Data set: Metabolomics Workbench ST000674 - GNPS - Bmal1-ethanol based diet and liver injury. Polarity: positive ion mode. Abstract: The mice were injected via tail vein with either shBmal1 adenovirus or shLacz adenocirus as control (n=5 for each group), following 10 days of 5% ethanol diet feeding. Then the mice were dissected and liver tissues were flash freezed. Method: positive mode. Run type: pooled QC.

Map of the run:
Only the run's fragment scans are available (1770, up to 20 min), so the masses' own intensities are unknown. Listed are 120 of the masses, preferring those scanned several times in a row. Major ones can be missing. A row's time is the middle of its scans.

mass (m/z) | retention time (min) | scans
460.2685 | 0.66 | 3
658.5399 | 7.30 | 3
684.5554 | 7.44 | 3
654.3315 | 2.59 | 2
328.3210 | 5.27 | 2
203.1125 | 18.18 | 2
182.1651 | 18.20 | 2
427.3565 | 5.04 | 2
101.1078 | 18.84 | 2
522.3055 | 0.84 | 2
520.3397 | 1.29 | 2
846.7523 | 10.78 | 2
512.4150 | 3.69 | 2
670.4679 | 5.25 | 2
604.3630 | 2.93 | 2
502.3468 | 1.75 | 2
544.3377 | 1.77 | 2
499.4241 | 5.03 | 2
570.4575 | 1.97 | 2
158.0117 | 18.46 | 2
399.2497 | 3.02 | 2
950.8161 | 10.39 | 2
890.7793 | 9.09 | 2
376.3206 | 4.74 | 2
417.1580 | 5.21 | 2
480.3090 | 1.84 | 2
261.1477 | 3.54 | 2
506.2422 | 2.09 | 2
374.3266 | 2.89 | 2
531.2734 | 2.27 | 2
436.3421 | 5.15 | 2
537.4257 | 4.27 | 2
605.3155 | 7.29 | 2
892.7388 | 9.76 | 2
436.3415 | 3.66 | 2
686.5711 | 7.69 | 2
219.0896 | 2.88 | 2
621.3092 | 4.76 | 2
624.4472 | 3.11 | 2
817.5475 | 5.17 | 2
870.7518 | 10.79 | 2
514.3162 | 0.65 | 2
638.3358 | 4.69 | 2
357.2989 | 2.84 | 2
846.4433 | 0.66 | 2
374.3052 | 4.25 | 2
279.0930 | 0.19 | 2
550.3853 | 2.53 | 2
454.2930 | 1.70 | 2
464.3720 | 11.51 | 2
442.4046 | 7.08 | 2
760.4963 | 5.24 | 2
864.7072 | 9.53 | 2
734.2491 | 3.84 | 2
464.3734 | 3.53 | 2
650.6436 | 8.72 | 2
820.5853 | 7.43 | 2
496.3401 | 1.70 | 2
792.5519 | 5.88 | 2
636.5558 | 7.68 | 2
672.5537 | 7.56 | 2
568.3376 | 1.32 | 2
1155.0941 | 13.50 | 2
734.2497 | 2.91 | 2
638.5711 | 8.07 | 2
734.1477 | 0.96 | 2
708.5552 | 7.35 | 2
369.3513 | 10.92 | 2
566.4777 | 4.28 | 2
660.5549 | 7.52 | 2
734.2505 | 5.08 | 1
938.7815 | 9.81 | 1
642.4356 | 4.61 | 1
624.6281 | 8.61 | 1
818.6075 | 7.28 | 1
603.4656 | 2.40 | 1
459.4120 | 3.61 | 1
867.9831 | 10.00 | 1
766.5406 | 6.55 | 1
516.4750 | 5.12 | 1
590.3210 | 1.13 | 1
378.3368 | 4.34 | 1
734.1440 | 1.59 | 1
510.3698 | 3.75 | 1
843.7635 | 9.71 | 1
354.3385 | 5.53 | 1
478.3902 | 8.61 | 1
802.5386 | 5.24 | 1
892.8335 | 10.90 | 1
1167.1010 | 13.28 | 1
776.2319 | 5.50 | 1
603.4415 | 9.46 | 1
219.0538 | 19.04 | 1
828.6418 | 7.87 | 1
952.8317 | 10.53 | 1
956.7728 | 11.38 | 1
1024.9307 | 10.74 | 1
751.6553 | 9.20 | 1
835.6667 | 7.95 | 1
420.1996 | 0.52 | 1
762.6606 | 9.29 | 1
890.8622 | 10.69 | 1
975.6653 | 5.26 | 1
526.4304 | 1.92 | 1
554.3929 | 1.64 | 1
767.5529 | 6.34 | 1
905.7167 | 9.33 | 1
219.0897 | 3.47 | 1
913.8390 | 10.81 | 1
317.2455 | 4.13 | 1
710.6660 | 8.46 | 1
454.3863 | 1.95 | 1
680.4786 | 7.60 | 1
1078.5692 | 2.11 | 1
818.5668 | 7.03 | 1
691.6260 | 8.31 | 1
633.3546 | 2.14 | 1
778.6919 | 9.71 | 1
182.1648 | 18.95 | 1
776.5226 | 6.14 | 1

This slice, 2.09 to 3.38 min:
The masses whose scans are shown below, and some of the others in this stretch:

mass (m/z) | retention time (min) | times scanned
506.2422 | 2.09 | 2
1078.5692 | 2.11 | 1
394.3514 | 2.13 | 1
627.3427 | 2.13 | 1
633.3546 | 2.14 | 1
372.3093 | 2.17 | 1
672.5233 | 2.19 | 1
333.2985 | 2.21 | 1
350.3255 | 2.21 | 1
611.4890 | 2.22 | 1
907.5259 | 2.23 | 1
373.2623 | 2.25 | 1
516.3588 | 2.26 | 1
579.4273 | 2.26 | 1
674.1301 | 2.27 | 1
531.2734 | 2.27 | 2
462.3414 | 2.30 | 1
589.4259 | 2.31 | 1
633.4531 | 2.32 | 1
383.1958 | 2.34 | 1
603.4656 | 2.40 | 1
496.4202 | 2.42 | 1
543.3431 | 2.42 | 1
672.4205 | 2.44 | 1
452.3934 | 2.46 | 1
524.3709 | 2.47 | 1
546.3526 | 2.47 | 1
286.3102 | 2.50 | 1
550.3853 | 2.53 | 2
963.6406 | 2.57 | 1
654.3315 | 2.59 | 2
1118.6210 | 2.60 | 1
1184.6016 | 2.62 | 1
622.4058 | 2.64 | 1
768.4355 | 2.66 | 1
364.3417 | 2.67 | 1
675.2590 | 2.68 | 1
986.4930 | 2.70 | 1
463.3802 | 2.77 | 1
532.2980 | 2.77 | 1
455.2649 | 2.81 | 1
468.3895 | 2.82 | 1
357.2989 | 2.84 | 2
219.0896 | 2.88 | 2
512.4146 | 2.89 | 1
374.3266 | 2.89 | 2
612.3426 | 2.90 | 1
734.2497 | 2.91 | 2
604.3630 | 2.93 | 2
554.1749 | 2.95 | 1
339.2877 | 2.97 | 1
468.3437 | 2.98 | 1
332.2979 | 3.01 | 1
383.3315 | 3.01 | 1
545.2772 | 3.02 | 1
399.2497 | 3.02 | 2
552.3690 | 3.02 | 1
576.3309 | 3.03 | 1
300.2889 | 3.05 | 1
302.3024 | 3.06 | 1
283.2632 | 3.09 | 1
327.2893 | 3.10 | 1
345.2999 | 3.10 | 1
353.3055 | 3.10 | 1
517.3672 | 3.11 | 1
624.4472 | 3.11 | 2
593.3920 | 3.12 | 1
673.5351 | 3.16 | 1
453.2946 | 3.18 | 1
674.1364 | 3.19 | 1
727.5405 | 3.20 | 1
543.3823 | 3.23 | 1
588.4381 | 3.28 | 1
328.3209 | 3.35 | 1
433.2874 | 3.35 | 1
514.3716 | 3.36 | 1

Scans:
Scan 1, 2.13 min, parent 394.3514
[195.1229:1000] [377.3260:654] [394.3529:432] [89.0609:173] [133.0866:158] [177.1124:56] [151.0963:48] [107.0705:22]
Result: Ion C21H48NO5+, likely [M+NH4]+ of C21H44O5; structure open.
Ranked candidates for C21H44O5 [M+NH4]+:
2-[2-[2-(2-tridecoxyethoxy)ethoxy]ethoxy]ethanol, CCCCCCCCCCCCCOCCOCCOCCOCCO: 0.26
2-[2-[2-[2-(11-methyldodecoxy)ethoxy]ethoxy]ethoxy]ethanol, CC(C)CCCCCCCCCCOCCOCCOCCOCCO: 0.03
none of these: 0.71
Peak formulas, by exact mass:
151.0963 C6H15O4+
195.1229 C8H19O5+
377.3260 C21H45O5+ (NH3 lost)
394.3529 C21H48NO5+ (precursor)

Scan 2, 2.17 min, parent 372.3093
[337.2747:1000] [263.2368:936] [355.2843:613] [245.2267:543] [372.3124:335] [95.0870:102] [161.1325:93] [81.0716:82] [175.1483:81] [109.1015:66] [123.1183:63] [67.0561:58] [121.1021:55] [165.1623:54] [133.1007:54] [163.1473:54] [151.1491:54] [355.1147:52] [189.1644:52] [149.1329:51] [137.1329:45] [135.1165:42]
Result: Lipid MG 18:2 (C21H38O4, [M+NH4]+); chains and positions are not fixed.
Peak formulas, by exact mass:
109.1015 C8H13+
121.1021 C9H13+
133.1007 C10H13+
135.1165 C10H15+
137.1329 C10H17+
149.1329 C11H17+
151.1491 C11H19+
161.1325 C12H17+
163.1473 C12H19+
175.1483 C13H19+
189.1644 C14H21+
245.2267 C18H29+
263.2368 C18H31O+
337.2747 C21H37O3+ (H2O + NH3 lost)
355.2843 C21H39O4+ (NH3 lost)
372.3124 C21H42NO4+ (precursor)

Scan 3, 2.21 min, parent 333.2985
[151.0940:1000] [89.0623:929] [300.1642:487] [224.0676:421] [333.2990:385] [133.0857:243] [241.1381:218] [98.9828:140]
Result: Ion formula probably C19H41O4+. This ion alone may not settle the call.

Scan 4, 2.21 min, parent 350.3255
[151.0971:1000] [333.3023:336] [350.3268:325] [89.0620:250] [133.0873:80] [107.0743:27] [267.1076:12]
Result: [M+NH4]+ of C19H40O4; a weak lead is 2-[2-(2-tridecoxyethoxy)ethoxy]ethanol, CCCCCCCCCCCCCOCCOCCOCCO or something close to it.
Peak formulas, by exact mass:
151.0971 C6H15O4+
333.3023 C19H41O4+ (NH3 lost)
350.3268 C19H44NO4+ (precursor)

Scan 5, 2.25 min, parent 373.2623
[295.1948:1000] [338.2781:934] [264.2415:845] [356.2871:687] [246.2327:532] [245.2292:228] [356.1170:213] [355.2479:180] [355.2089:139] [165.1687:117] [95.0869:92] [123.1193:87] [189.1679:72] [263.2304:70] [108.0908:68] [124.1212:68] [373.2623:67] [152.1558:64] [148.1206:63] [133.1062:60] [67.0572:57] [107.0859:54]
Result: Fragments with one fitting formula: 107.0859 C8H11+. No confident formula. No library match.

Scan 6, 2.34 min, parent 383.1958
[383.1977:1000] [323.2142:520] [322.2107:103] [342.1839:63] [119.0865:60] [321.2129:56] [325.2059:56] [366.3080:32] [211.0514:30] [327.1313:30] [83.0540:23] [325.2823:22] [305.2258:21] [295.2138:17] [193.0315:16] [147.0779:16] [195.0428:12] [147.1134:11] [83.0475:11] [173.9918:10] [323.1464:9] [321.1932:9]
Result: Ion formula probably C22H27N2O4+.
Peak formulas, by exact mass:
119.0865 C9H11+
211.0514 C12H7N2O2+
325.2059 C21H27NO2+•
342.1839 C21H26O4+•
383.1977 C22H27N2O4+ (precursor)

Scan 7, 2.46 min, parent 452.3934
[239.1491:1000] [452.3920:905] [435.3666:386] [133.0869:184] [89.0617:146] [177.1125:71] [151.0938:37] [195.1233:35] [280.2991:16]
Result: Ion C24H54NO6+, likely [M+NH4]+ of C24H50O6; structure open.
Ranked candidates for C24H50O6 [M+NH4]+:
CCCCCCCCCCCCCCOCCOCCOCCOCCOCCO: 0.43
CCCCCCCCCCCCC(C)OCCOCCOCCOCCOCCO (in silico): 0.05
none of these: 0.52
Peak formulas, by exact mass:
239.1491 C10H23O6+
435.3666 C24H51O6+ (NH3 lost)
452.3920 C24H54NO6+ (precursor)

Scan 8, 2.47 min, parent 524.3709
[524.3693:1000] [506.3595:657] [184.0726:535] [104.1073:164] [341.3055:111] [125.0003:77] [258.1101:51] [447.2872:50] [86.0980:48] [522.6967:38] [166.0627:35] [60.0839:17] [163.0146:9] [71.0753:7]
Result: Fragments are those of a lysophosphatidylcholine. Mass fits LPC 18:0, C26H54NO7P, as [M+H]+.
Peak formulas, by exact mass:
104.1073 C5H14NO+
125.0003 C2H6O4P+
166.0627 C5H13NO3P+
184.0726 C5H15NO4P+
258.1101 C8H21NO6P+
341.3055 C21H41O3+
447.2872 C23H44O6P+
506.3595 C26H53NO6P+ (H2O lost)
524.3693 C26H55NO7P+ (precursor)

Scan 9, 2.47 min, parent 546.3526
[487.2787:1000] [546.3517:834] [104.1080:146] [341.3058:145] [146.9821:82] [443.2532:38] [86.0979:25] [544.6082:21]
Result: Comes out with scan 8, and the two masses fit one molecule, C26H54NO7P, as [M+H]+ there and [M+Na]+ here. LPC 18:0, C26H54NO7P, [M+Na]+ (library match). The spectrum gives chain length, not branching or attachment site.
Peak formulas, by exact mass:
104.1080 C5H14NO+
146.9821 C2H5NaO4P+
341.3058 C21H41O3+
443.2532 C21H41NaO6P+
487.2787 C23H45NaO7P+ (C3H9N lost)
546.3517 C26H54NNaO7P+ (precursor)

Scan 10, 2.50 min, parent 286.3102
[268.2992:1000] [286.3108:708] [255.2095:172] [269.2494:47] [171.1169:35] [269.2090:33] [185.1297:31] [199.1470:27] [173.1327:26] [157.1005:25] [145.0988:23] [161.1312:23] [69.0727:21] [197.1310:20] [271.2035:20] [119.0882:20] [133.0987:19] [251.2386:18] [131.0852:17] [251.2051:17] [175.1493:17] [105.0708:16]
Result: Ion C18H40NO+, likely [M+H]+ of C18H39NO; structure open.
Peak formulas, by exact mass:
268.2992 C18H38N+ (H2O lost)
286.3108 C18H40NO+ (precursor)

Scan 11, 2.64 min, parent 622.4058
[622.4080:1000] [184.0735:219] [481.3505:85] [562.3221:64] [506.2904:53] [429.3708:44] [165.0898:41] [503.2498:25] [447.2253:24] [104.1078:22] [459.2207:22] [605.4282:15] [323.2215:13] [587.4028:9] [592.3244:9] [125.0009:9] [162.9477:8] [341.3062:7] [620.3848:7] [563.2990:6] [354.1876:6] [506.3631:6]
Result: Likely the lipid PC 23:1;O (C31H60NO9P, [M+H]+).
Peak formulas, by exact mass:
104.1078 C5H14NO+
184.0735 C5H15NO4P+
323.2215 C19H31O4+
429.3708 C29H49O2+
481.3505 C28H49O6+
506.2904 C24H45NO8P+
622.4080 C31H61NO9P+ (precursor)

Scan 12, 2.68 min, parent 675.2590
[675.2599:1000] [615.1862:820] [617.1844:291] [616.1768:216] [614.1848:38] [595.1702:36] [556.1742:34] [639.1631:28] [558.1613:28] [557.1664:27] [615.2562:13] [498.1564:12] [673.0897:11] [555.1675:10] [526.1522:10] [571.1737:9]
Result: Ion formula probably C33H50KO8P2+. This ion alone may not settle the call.

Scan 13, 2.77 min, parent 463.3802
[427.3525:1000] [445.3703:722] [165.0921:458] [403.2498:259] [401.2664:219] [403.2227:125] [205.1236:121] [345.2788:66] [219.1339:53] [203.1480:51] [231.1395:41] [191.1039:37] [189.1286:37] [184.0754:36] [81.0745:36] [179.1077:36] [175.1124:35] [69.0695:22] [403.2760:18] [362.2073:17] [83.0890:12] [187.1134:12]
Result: Mass differences fit H2O to 445.3703. Fragments with one fitting formula: 165.0921 C10H13O2+. No confident formula. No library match.

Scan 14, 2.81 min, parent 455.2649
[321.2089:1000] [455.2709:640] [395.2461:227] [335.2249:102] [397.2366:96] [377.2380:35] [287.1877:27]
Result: Mass differences fit C2H4O2 to 395.2461. Formula candidates: C25H35N4O4+ 0.14. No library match.

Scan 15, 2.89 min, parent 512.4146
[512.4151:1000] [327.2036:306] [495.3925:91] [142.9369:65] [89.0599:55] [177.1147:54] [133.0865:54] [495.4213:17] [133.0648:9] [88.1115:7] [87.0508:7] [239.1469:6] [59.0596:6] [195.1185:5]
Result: Ion C26H58NO8+, likely [M+NH4]+ of C26H54O8; structure open.
Ranked candidates for C26H54O8 [M+NH4]+:
Dodecylheptaglycol, CCCCCCCCCCCCOCCOCCOCCOCCOCCOCCOCCO: 0.14
CCCCCCCCCCC(C)OCCOCCOCCOCCOCCOCCOCCO (in silico): 0.07
CCCCCCCC(CCCC)OCCOCCOCCOCCOCCOCCOCCO: 0.06
none of these: 0.73
Peak formulas, by exact mass:
89.0599 C4H9O2+
133.0865 C6H13O3+
177.1147 C11H15NO+•
327.2036 C14H31O8+
495.3925 C26H55O8+ (NH3 lost)
512.4151 C26H58NO8+ (precursor)

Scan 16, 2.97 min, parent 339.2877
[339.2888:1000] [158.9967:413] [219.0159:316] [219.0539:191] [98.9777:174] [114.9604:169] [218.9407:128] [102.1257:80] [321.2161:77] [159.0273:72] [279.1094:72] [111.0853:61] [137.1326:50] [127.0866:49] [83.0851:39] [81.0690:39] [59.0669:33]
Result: Ion formula probably C21H39O3+. This ion alone may not settle the call.

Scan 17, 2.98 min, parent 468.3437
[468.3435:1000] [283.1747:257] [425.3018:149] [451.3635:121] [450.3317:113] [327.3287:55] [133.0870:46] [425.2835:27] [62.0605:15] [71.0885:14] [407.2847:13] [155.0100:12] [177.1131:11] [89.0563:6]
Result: Mass differences fit H2O to 450.3317. Fragments with one fitting formula: 133.0870 C6H13O3+, 62.0605 C2H8NO+. No confident formula. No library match.

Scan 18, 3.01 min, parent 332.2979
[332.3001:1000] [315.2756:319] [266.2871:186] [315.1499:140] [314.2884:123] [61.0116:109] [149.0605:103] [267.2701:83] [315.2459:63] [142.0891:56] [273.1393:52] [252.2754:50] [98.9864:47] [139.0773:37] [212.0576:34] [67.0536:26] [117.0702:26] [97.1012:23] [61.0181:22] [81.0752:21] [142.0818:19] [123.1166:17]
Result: Mass differences fit H2O to 314.2884. Fragments with one fitting formula: 123.1166 C9H15+, 117.0702 C9H9+, 97.1012 C7H13+, 67.0536 C5H7+. No confident formula. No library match.

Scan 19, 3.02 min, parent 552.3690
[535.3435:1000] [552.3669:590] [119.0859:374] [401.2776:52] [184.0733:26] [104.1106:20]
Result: Mass differences fit NH3 to 535.3435. Fragments with one fitting formula: 119.0859 C9H11+. Formula candidates: C27H55NO8P+ 0.12. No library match.

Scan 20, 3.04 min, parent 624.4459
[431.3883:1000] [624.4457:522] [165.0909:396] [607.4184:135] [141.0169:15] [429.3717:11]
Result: Ion C35H62NO8+, likely [M+NH4]+ of C35H58O8; structure open.
Ranked candidates for C35H58O8 [M+NH4]+:
Cc1c(C)c2c(c(C)c1OC1OC(C(=O)O)C(O)C(O)C1O)CCC(C)(CCCC(C)CCCC(C)CCCC(C)C)O2 (in silico): 0.23
none of these: 0.77
Peak formulas, by exact mass:
165.0909 C10H13O2+
431.3883 C29H51O2+
607.4184 C35H59O8+ (NH3 lost)
624.4457 C35H62NO8+ (precursor)

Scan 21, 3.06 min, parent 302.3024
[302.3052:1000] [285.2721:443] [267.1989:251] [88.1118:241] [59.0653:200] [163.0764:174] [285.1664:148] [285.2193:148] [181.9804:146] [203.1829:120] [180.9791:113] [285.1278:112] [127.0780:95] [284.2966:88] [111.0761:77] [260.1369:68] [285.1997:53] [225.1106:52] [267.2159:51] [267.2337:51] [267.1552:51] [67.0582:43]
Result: Fragments with one fitting formula: 88.1118 C5H14N+. No confident formula. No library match.

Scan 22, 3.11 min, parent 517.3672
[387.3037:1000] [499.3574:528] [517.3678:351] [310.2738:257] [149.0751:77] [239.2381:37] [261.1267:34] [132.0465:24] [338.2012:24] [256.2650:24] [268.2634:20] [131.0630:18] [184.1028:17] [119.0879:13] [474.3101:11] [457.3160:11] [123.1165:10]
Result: Ion C27H53N2O5S+, likely [M+H]+ of C27H52N2O5S; structure open.
Ranked candidates for C27H52N2O5S [M+H]+:
CCCCCCCCCCCCCCCC(=O)SCCNC(=O)CCNC(=O)C(O)C(C)(C)CO (in silico): 0.17
none of these: 0.83
Peak formulas, by exact mass:
149.0751 C5H13N2OS+
310.2738 C19H36NO2+
499.3574 C27H51N2O4S+ (H2O lost)
517.3678 C27H53N2O5S+ (precursor)

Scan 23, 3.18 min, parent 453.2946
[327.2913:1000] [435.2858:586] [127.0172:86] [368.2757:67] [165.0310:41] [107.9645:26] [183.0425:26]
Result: Ion C22H46O7P+, likely [M+H]+ of C22H45O7P; structure open. Likely class: Glycerophospholipids.
Ranked candidates for C22H45O7P [M+H]+:
CCCCCCCCCCCCCCCCC(=O)OCC(O)COP(=O)(OC)OC (in silico): 0.15
none of these: 0.85
Peak formulas, by exact mass:
165.0310 C5H10O4P+
327.2913 C20H39O3+
435.2858 C22H44O6P+ (H2O lost)

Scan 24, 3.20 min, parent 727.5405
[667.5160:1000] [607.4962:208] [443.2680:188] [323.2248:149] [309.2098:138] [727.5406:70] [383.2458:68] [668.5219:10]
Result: Formula candidates: C40H76N2O7P+ 0.09. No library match.

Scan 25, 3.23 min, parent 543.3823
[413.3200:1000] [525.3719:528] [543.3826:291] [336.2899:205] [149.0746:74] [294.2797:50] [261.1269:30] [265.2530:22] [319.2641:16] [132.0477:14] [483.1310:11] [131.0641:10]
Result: Ion C29H55N2O5S+, likely [M+H]+ of C29H54N2O5S; structure open.
Ranked candidates for C29H54N2O5S [M+H]+:
CCCCCCCCC=CCCCCCCCC(=O)SCCNC(=O)CCNC(=O)C(O)C(C)(C)CO (in silico): 0.17
none of these: 0.83
Peak formulas, by exact mass:
149.0746 C5H13N2OS+
294.2797 C19H36NO+
336.2899 C21H38NO2+
413.3200 C23H45N2O2S+
525.3719 C29H53N2O4S+ (H2O lost)
543.3826 C29H55N2O5S+ (precursor)

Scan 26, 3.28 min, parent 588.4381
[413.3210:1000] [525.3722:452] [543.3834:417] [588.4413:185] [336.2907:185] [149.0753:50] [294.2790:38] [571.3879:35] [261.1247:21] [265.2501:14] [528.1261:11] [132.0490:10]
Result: Mass differences fit C2H7N to 543.3834. Formula candidates: C34H58N3O5+ 0.13. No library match.

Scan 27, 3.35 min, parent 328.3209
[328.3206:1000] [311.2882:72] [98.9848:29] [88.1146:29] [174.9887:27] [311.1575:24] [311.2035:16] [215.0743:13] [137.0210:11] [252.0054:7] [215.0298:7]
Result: Ion formula C20H42NO2+; adduct and structure open.

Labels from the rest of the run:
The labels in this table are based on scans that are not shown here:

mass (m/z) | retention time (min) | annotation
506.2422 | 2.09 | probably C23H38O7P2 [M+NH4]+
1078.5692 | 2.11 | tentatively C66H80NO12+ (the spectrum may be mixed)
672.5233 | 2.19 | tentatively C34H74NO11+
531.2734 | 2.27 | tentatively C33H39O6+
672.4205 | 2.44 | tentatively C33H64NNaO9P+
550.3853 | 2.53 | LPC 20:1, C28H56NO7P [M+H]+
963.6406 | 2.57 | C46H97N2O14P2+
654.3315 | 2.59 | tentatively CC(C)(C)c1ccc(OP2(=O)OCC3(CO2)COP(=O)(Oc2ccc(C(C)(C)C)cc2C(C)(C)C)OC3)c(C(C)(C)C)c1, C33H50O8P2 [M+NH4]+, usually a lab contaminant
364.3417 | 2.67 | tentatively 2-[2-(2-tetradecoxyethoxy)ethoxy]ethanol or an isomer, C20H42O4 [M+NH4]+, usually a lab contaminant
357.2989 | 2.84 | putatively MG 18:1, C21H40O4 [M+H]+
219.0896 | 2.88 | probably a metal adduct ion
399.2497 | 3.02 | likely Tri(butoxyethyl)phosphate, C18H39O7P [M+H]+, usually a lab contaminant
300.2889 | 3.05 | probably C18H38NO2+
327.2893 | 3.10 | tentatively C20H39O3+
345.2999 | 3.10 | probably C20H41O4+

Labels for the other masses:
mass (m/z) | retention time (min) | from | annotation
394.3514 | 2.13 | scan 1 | probably C21H44O5 [M+NH4]+, in a PEG-type series, so probably a contaminant
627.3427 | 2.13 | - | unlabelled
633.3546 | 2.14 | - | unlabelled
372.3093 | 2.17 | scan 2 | MG 18:2, C21H38O4 [M+NH4]+
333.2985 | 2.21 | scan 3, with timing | probably [M+H]+ of the molecule that gives 350.3255 (tentatively 2-[2-(2-tridecoxyethoxy)ethoxy]ethanol or an isomer), usually a lab contaminant
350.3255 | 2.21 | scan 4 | tentatively 2-[2-(2-tridecoxyethoxy)ethoxy]ethanol or an isomer, C19H40O4 [M+NH4]+, usually a lab contaminant
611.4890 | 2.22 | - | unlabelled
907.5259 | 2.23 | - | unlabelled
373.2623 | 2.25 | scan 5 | unlabelled
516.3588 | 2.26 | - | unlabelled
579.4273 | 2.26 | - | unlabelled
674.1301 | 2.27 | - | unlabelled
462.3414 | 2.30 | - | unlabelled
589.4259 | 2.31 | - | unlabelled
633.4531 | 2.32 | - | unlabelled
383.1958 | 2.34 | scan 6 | tentatively C22H27N2O4+
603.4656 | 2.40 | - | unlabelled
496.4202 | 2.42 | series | probably an ethoxylated polymer, in a series 44.026 Da apart in neutral mass
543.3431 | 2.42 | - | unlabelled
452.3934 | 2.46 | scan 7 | probably C24H50O6 [M+NH4]+, in a PEG-type series, so probably a contaminant
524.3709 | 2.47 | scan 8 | LPC 18:0, C26H54NO7P [M+H]+
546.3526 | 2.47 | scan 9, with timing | probably [M+Na]+ of the molecule that gives 524.3709 (LPC 18:0)
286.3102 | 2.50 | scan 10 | probably C18H39NO [M+H]+
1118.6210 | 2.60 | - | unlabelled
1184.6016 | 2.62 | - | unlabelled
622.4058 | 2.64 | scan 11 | likely PC 23:1;O, C31H60NO9P [M+H]+
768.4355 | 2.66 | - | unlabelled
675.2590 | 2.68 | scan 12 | tentatively C33H50KO8P2+
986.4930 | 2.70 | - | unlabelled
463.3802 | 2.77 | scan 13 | unlabelled
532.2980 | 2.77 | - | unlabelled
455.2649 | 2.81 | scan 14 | unlabelled
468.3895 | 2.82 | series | probably an ethoxylated polymer, in a series 44.026 Da apart in neutral mass
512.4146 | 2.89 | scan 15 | probably C26H54O8 [M+NH4]+, in a PEG-type series, so probably a contaminant
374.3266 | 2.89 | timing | probably [M+NH4]+ of the molecule that gives 357.2989 (putatively MG 18:1)
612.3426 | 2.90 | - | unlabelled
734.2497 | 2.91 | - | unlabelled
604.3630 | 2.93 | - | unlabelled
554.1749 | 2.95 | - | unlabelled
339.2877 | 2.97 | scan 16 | tentatively C21H39O3+
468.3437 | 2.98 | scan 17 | unlabelled
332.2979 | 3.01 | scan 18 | unlabelled
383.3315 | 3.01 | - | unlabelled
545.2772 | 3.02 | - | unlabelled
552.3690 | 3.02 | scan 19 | unlabelled
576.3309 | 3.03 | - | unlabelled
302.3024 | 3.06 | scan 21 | unlabelled
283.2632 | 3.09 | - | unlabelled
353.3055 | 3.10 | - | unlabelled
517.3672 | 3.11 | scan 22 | probably C27H52N2O5S [M+H]+
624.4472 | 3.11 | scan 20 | probably C35H58O8 [M+NH4]+
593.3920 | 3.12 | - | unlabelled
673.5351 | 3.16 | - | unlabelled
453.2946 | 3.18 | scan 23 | probably C22H45O7P [M+H]+
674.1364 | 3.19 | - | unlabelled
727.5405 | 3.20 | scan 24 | unlabelled
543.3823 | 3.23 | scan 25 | probably C29H54N2O5S [M+H]+
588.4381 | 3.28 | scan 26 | unlabelled
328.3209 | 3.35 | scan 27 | probably C20H42NO2+
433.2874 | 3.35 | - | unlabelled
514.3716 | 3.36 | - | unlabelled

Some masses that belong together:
- At 2.21 min, 2 masses probably come from one molecule, tentatively 2-[2-(2-tridecoxyethoxy)ethoxy]ethanol or an isomer (C19H40O4), usually a lab contaminant: 350.3255 [M+NH4]+ and 333.2985 [M+H]+.
- At 2.47 min, 2 masses probably come from one molecule, LPC 18:0 (C26H54NO7P): 524.3709 [M+H]+ and 546.3526 [M+Na]+.
- At 2.84 min, 2 masses probably come from one molecule, putatively MG 18:1 (C21H40O4): 357.2989 [M+H]+ and 374.3266 [M+NH4]+.